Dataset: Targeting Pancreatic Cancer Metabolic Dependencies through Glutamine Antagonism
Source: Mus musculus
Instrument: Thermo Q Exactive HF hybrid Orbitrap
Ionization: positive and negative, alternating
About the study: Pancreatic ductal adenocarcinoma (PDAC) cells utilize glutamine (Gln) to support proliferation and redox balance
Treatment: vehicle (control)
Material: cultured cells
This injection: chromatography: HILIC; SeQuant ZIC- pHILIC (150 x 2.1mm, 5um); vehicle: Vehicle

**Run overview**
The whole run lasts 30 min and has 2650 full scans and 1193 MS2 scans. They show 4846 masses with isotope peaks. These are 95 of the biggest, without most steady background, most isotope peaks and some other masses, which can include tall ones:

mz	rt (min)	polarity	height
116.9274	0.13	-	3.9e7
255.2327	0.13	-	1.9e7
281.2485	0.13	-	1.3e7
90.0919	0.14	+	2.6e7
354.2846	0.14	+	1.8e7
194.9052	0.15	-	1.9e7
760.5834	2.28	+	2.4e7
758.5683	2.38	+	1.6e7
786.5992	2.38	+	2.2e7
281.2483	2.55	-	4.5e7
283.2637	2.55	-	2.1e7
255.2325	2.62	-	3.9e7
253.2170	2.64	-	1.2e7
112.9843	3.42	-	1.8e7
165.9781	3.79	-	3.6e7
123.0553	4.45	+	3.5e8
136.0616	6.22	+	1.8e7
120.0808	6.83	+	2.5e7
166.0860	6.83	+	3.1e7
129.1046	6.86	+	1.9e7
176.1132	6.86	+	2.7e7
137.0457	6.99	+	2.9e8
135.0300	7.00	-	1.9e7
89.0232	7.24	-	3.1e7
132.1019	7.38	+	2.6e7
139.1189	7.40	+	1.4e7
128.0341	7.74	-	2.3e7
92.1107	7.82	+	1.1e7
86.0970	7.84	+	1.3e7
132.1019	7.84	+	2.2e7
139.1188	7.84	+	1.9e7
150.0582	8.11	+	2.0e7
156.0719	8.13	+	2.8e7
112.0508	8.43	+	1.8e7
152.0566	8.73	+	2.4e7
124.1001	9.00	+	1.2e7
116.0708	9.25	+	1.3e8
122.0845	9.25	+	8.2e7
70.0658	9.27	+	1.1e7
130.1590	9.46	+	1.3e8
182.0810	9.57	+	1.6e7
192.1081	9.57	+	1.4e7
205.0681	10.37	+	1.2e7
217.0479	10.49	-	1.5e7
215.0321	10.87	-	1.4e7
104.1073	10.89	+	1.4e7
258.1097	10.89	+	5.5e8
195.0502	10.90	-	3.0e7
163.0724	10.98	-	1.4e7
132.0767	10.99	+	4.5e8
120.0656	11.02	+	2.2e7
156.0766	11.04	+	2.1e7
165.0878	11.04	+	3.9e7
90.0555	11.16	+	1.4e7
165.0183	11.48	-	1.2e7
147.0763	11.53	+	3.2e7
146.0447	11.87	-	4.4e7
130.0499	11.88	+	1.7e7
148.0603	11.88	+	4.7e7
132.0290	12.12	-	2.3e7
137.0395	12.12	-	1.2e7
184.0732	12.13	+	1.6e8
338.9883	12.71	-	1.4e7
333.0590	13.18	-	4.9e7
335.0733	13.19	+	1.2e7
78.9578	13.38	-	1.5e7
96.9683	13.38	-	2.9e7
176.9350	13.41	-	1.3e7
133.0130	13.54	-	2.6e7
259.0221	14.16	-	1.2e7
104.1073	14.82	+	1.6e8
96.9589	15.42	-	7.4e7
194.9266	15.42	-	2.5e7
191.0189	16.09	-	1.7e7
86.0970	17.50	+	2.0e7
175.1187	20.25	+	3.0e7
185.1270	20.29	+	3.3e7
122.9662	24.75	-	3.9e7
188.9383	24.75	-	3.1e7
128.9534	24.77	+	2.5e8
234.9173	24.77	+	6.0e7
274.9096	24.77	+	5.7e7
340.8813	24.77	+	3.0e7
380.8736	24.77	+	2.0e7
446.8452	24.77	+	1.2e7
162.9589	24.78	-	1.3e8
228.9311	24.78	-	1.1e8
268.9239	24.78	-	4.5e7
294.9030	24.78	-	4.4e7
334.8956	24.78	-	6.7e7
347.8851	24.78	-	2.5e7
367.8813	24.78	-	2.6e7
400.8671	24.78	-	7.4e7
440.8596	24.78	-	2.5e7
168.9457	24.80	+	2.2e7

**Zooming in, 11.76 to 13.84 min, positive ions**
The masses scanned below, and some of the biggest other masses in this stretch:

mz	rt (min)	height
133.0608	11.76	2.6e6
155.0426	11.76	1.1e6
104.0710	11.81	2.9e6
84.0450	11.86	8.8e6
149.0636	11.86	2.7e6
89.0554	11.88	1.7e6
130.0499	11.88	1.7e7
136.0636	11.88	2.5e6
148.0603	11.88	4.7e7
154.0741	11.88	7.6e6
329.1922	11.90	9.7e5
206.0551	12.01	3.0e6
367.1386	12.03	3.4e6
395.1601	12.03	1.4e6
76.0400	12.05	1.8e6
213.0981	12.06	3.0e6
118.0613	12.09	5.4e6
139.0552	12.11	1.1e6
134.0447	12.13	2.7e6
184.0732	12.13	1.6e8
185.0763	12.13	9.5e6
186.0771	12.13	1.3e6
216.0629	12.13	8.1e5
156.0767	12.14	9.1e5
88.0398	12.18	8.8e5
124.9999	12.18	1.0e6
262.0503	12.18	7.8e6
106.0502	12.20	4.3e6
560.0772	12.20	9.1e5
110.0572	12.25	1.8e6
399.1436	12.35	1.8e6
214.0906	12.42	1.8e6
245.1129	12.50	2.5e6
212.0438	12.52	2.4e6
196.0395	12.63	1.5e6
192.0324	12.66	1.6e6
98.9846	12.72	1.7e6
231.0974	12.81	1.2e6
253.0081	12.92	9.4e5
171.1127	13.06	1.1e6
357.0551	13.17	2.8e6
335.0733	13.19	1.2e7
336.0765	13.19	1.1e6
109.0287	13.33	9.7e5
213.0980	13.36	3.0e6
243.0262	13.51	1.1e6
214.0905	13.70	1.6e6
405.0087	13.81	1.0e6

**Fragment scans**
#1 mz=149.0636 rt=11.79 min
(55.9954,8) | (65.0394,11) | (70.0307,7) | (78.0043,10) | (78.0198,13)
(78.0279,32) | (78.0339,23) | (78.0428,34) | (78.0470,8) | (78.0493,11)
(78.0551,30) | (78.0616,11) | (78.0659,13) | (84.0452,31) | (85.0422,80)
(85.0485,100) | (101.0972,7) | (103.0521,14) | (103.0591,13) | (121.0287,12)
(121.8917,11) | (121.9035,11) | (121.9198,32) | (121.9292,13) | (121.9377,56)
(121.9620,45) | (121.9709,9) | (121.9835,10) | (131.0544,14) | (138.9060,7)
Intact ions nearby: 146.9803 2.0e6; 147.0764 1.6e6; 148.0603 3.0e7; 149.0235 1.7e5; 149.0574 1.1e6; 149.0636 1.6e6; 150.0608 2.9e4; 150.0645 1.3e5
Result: Ion formula C5H10NO4+; adduct and structure open. What was isolated is the M+1 isotope of that ion.

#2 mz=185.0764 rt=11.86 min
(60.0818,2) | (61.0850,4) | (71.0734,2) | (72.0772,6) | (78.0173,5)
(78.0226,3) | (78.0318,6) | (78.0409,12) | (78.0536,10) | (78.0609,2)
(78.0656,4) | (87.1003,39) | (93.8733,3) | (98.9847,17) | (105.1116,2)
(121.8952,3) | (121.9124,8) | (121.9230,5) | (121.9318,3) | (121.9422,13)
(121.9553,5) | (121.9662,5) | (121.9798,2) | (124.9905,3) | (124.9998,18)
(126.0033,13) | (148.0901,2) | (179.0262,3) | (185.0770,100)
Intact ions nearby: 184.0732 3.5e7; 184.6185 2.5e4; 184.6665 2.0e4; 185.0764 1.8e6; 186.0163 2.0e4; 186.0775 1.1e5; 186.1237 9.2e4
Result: Ion formula C5H15NO4P+; adduct and structure open. What was isolated is the M+1 isotope of that ion.

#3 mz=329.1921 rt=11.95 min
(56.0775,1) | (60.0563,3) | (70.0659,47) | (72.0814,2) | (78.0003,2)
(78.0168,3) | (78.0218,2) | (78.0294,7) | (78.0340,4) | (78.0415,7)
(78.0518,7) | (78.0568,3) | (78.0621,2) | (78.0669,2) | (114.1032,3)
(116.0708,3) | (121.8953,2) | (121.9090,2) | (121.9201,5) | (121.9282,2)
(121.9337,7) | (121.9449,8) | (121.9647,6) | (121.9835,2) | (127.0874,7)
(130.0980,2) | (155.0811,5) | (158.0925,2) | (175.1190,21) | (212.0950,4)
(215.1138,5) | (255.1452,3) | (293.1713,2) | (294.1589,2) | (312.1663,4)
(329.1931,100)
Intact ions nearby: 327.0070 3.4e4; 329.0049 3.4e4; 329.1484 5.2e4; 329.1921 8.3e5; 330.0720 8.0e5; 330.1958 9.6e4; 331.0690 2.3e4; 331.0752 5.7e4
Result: Assigned ions: 212.0950 C11H10N5+, 175.1190 C6H15N4O2+, 127.0874 C6H11N2O+, 70.0659 C4H8N+. Best ion formula, uncertain: C13H25N6O4+. (p = 0.52).
Structure candidates for C13H24N6O4 [M+H]+, most likely first:
- 0.23 H-Gly-Pro-Arg-OH, NCC(=O)N1CCCC1C(=O)NC(CCCN=C(N)N)C(=O)O
- 0.11 prolylglycylarginine, NC(N)=NCCCC(NC(=O)CNC(=O)C1CCCN1)C(=O)O
- 0.66 none of these

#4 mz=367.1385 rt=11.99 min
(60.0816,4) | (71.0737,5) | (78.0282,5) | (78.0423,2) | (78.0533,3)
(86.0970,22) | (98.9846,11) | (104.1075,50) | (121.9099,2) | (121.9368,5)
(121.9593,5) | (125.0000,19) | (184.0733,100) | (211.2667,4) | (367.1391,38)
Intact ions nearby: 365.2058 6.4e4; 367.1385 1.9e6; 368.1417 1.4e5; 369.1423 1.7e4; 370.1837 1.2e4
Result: Ion formula C10H29N2O8P2+; adduct and structure open. This ion alone may not settle the call. (p = 0.98)

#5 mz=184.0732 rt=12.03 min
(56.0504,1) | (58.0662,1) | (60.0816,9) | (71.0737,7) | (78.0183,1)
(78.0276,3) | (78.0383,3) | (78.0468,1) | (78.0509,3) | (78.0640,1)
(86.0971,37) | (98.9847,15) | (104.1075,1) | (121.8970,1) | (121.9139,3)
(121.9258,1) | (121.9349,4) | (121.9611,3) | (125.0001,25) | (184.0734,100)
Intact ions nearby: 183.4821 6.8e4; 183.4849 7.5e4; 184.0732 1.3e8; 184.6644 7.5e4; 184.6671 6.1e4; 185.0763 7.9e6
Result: Fragments: 125.0001 C2H6O4P+, 86.0971 C5H12N+. Ion formula C5H15NO4P+; adduct and structure open. (p = 1.00)

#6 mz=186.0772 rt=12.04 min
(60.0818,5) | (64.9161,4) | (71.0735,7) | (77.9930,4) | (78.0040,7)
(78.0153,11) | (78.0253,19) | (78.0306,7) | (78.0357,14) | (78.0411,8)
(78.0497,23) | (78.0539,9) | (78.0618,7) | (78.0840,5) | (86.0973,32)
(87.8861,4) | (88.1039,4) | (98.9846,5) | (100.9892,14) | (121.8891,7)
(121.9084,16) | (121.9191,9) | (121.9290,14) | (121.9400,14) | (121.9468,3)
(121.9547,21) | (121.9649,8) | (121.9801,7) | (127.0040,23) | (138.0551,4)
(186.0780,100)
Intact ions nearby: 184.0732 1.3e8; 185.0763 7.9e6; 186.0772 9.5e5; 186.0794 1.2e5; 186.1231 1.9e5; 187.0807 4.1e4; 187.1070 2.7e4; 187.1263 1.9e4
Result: Neutral losses: C3H9N to 127.0040.

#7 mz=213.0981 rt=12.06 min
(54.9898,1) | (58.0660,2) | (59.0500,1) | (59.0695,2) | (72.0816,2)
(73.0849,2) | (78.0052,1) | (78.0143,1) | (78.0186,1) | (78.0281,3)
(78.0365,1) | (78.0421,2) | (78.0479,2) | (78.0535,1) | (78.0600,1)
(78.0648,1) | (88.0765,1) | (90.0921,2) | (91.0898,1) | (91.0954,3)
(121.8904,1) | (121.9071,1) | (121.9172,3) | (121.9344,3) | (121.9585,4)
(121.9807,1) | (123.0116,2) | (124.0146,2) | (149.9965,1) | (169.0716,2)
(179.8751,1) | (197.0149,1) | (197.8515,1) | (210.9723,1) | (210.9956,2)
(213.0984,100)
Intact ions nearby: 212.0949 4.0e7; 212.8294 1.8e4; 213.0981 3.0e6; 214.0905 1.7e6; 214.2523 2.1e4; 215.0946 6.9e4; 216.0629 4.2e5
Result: Ion formula C7H18NO4S+; adduct and structure open. What was isolated is the M+1 isotope of that ion.

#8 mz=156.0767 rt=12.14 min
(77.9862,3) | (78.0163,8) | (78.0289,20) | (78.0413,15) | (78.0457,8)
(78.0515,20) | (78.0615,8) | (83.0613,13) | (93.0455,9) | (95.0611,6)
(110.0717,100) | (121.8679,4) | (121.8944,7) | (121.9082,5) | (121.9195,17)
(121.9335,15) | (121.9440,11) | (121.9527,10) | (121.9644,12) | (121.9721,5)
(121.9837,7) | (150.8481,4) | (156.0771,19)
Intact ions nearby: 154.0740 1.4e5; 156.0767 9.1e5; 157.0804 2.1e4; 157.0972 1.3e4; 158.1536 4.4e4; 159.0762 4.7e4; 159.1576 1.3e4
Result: Fragment formulas: 110.0717 C5H8N3+, 83.0613 C4H7N2+. Ion formula C6H10N3O2+; adduct and structure open.

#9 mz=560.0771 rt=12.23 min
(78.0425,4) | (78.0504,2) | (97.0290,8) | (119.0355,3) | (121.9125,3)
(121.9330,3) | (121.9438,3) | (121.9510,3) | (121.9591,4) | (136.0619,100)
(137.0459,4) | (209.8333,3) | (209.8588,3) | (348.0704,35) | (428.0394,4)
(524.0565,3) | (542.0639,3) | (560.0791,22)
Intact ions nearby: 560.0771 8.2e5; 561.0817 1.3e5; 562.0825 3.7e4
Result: Adenosine 5'-diphosphoribose, Nc1ncnc2c1ncn2C1OC(COP(=O)(O)OP(=O)(O)OCC(O)C(O)C(O)C=O)C(O)C1O or a close isomer (C15H23N5O14P2, [M+H]+). (p = 0.96). Likely class: Purine nucleotides.
Structure candidates for C15H23N5O14P2 [M+H]+, most likely first:
- 0.13 Adenosine 5'-diphosphoribose, Nc1ncnc2c1ncn2C1OC(COP(=O)(O)OP(=O)(O)OCC2OC(O)C(O)C2O)C(O)C1O
- 0.87 none of these

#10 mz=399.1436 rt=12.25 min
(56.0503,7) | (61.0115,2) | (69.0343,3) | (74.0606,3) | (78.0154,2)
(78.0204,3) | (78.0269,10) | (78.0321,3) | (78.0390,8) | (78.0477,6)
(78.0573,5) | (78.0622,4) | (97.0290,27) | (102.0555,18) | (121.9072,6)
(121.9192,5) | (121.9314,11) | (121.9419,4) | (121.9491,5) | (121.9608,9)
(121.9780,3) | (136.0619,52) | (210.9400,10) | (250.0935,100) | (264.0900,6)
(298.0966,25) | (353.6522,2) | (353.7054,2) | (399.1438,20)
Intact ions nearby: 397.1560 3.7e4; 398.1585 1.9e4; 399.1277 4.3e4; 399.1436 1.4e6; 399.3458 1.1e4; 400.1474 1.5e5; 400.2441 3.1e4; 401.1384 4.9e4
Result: Ion formula C15H23N6O5S+; adduct and structure open. This scan alone may not settle the call.

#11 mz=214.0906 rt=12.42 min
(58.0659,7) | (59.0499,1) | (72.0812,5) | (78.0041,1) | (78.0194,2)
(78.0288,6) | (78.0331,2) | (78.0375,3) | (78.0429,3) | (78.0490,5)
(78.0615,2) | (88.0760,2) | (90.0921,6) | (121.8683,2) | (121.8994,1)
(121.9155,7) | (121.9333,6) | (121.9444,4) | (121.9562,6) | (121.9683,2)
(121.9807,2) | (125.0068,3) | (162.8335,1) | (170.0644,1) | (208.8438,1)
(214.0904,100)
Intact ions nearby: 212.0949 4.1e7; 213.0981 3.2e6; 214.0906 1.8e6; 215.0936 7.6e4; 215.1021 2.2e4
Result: Unknown.

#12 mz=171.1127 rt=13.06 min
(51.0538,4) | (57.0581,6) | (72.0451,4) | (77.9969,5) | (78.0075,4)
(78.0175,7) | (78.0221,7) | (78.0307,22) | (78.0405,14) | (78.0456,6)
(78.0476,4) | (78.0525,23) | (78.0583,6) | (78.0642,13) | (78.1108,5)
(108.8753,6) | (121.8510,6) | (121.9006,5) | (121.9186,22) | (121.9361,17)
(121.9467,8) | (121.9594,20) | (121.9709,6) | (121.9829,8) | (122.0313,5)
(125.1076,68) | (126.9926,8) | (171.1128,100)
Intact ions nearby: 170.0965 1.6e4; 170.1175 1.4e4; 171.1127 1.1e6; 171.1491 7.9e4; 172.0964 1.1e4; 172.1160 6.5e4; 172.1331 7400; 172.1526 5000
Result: Peaks explained: 125.1076 C7H13N2+, 77.9969 C4NO+, 72.0451 C3H6NO+. Best ion formula, uncertain: C8H15N2O2+.

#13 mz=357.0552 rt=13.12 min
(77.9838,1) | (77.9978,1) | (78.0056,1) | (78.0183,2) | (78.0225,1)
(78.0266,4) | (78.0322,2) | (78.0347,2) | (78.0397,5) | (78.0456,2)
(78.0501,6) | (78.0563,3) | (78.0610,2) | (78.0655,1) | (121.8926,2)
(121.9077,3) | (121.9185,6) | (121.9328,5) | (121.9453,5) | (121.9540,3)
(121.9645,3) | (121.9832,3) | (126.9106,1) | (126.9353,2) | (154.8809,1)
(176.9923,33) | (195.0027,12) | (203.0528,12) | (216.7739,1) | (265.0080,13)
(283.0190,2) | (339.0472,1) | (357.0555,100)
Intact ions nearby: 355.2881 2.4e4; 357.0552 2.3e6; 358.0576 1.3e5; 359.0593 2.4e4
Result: Ion formula C9H19NaO11P+; adduct and structure open. This ion alone may not settle the call.

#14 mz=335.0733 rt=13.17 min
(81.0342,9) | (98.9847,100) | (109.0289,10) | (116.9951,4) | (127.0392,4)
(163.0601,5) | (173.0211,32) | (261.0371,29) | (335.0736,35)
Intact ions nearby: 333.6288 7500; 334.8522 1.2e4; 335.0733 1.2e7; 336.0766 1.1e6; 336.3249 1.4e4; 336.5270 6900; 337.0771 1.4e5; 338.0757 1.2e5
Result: Fragments: 173.0211 C3H10O6P+, 109.0289 C6H5O2+, 98.9847 H4O4P+. Likely formula C9H19O11P ([M+H]+, ion C9H20O11P+). (p = 1.00). Likely class: Glycerophospholipids.
Structure candidates for C9H19O11P [M+H]+, most likely first:
- 0.39 Glycerylphosphoinositol, O=P(O)(OCC(O)CO)OC1C(O)C(O)C(O)C(O)C1O
- 0.04 O=P(O)(OCC(O)CO)OC1OC(CO)C(O)C(O)C1O
- 0.03 O=P(O)(OC(CO)CO)OC1C(O)C(O)C(O)C(O)C1O (in silico)
- 0.54 none of these

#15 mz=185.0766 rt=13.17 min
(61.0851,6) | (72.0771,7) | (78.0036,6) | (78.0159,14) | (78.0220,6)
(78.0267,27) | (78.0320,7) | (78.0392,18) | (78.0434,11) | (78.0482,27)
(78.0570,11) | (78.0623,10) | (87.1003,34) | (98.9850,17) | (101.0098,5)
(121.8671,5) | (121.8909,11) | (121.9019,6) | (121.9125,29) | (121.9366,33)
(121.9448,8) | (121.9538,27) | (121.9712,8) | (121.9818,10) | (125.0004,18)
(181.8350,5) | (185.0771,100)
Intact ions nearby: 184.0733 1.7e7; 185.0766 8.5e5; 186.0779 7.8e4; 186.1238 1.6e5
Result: Best ion formula, uncertain: C5H15NO4P+. What was isolated is the M+1 isotope of that ion.

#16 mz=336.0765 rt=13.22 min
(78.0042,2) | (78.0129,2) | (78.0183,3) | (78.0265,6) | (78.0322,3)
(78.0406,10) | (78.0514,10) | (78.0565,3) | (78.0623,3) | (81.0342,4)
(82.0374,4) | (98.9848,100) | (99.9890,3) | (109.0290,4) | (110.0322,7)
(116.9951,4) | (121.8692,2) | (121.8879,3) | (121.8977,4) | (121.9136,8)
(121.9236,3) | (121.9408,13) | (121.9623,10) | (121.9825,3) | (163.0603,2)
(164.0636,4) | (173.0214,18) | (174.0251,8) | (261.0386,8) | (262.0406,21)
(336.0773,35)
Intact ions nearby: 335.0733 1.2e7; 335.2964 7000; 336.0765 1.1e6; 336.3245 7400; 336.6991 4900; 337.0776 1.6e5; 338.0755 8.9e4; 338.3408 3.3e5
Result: Likely formula C9H19O11P ([M+H]+, ion C9H20O11P+). (p = 0.92) Likely class: Glycerophospholipids. What was isolated is the M+1 isotope of that ion.

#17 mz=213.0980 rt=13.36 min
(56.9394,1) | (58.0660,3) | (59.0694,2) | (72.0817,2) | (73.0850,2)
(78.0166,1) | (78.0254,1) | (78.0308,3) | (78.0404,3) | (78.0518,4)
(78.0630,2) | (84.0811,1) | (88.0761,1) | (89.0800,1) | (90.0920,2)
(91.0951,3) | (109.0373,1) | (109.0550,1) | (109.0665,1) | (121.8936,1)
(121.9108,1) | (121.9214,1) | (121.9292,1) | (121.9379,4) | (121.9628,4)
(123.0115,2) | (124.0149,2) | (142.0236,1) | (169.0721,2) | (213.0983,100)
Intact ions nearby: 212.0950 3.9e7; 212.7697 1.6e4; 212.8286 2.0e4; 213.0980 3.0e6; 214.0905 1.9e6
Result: Best ion formula, uncertain: C7H18NO4S+. What was isolated is the M+1 isotope of that ion.

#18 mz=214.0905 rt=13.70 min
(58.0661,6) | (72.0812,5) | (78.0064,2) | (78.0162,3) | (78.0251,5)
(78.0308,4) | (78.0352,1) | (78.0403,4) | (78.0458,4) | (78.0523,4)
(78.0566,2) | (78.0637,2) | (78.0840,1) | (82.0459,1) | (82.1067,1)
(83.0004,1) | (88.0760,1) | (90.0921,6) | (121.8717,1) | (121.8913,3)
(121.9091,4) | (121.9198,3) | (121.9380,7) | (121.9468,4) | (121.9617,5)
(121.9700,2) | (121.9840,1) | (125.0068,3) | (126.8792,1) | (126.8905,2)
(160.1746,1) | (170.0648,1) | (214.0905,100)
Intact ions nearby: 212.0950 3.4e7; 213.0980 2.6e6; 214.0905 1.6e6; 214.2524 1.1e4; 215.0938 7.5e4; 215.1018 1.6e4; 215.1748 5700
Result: Not annotated.

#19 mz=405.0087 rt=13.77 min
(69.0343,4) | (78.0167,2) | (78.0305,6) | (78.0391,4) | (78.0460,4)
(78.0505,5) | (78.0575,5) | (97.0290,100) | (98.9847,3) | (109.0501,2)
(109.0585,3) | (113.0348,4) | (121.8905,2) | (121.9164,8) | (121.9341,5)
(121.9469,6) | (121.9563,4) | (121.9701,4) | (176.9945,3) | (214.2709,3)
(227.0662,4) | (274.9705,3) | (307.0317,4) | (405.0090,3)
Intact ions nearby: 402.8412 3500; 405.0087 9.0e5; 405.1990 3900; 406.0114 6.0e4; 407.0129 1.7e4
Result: Likely Uridine 5'-diphosphate, O=c1ccn(C2OC(COP(=O)(O)OP(=O)(O)O)C(O)C2O)c(=O)[nH]1 or a close isomer (C9H14N2O12P2, [M+H]+). (p = 0.89) Likely class: Pyrimidine nucleotides.

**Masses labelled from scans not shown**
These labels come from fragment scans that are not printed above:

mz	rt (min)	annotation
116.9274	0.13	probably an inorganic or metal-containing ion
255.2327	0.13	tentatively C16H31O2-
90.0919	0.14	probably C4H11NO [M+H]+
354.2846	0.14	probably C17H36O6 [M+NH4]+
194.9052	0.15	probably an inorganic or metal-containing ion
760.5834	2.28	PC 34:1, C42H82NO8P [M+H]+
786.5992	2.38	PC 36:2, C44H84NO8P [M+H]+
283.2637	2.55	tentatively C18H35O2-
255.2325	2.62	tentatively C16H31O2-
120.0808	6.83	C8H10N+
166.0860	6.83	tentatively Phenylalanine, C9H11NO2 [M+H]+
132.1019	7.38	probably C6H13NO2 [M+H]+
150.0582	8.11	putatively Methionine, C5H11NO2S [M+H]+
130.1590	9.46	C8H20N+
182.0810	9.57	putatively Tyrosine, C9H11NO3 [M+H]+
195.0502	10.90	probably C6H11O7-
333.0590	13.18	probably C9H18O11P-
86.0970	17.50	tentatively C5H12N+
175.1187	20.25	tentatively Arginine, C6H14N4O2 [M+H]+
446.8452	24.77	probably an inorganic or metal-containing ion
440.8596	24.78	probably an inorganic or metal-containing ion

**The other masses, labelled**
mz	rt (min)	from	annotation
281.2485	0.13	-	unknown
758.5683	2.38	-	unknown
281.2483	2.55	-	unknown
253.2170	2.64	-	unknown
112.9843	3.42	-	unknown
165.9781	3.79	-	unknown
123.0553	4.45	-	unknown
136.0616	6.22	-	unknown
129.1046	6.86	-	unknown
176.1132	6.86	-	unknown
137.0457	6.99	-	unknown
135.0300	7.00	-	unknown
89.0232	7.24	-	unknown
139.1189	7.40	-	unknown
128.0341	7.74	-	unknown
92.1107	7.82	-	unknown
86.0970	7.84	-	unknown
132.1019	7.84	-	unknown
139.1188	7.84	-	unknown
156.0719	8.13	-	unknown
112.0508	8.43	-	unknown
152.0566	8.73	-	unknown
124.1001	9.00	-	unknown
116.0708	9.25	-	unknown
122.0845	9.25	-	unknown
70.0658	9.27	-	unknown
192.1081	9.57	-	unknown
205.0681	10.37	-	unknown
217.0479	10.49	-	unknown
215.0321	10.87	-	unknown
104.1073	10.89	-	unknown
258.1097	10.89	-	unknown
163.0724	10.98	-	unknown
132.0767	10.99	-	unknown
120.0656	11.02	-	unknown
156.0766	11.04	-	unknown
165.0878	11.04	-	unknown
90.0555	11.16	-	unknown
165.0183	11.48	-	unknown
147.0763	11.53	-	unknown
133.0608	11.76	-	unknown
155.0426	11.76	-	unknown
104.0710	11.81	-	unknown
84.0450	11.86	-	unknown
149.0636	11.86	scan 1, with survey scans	probably an isotope peak of 148.0603
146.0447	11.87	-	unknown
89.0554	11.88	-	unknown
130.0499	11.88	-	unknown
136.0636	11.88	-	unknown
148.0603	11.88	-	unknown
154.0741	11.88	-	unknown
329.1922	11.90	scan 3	tentatively C13H25N6O4+
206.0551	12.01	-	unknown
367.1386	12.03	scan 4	probably C10H29N2O8P2+
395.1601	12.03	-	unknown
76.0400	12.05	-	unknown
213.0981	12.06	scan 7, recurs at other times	perhaps an isotope peak of C7H18NO4S+ (perhaps background, or a peak's tail)
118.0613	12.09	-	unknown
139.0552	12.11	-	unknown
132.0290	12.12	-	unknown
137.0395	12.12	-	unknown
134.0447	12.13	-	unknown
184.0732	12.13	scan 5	C5H15NO4P+
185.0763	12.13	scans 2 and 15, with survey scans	probably an isotope peak of 184.0732
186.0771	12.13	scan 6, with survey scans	probably an isotope peak of 184.0732
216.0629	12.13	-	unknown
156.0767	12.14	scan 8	probably C6H10N3O2+
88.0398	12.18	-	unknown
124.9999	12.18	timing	probably an in-source fragment of the molecule that gives 184.0732 (C5H15NO4P+)
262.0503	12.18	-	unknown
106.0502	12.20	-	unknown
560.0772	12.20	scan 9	Adenosine 5'-diphosphoribose or an isomer, C15H23N5O14P2 [M+H]+
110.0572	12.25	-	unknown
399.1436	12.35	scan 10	probably C15H23N6O5S+
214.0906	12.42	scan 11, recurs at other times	unknown (perhaps background, or a peak's tail)
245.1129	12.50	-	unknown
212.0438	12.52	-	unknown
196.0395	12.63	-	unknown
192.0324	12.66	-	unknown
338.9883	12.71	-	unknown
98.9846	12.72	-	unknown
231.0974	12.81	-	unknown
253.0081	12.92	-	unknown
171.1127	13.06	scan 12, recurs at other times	tentatively C8H15N2O2+ (perhaps background, or a peak's tail)
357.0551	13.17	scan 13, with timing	probably [M+Na]+ of the molecule that gives 335.0733 (C9H19O11P)
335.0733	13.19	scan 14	probably C9H19O11P [M+H]+
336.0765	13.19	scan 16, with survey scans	probably an isotope peak of 335.0733
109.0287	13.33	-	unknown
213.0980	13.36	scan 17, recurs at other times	perhaps an isotope peak of C7H18NO4S+ (perhaps background, or a peak's tail)
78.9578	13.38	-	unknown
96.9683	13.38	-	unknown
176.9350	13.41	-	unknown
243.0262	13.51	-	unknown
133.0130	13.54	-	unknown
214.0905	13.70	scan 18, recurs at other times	unknown (perhaps background, or a peak's tail)
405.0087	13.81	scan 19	likely Uridine 5'-diphosphate or an isomer, C9H14N2O12P2 [M+H]+
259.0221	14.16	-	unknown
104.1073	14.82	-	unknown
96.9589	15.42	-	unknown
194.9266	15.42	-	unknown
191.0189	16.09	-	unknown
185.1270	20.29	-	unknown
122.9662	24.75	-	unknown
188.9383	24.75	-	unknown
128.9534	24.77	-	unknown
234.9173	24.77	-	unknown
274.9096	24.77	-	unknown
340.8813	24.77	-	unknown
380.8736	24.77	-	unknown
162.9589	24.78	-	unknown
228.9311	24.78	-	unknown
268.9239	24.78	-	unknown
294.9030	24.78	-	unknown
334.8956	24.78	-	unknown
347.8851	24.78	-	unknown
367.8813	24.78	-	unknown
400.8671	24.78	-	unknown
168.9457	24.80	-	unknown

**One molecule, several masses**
- At 13.19 min, 2 masses probably come from one molecule, C9H19O11P: 335.0733 [M+H]+ and 357.0551 [M+Na]+.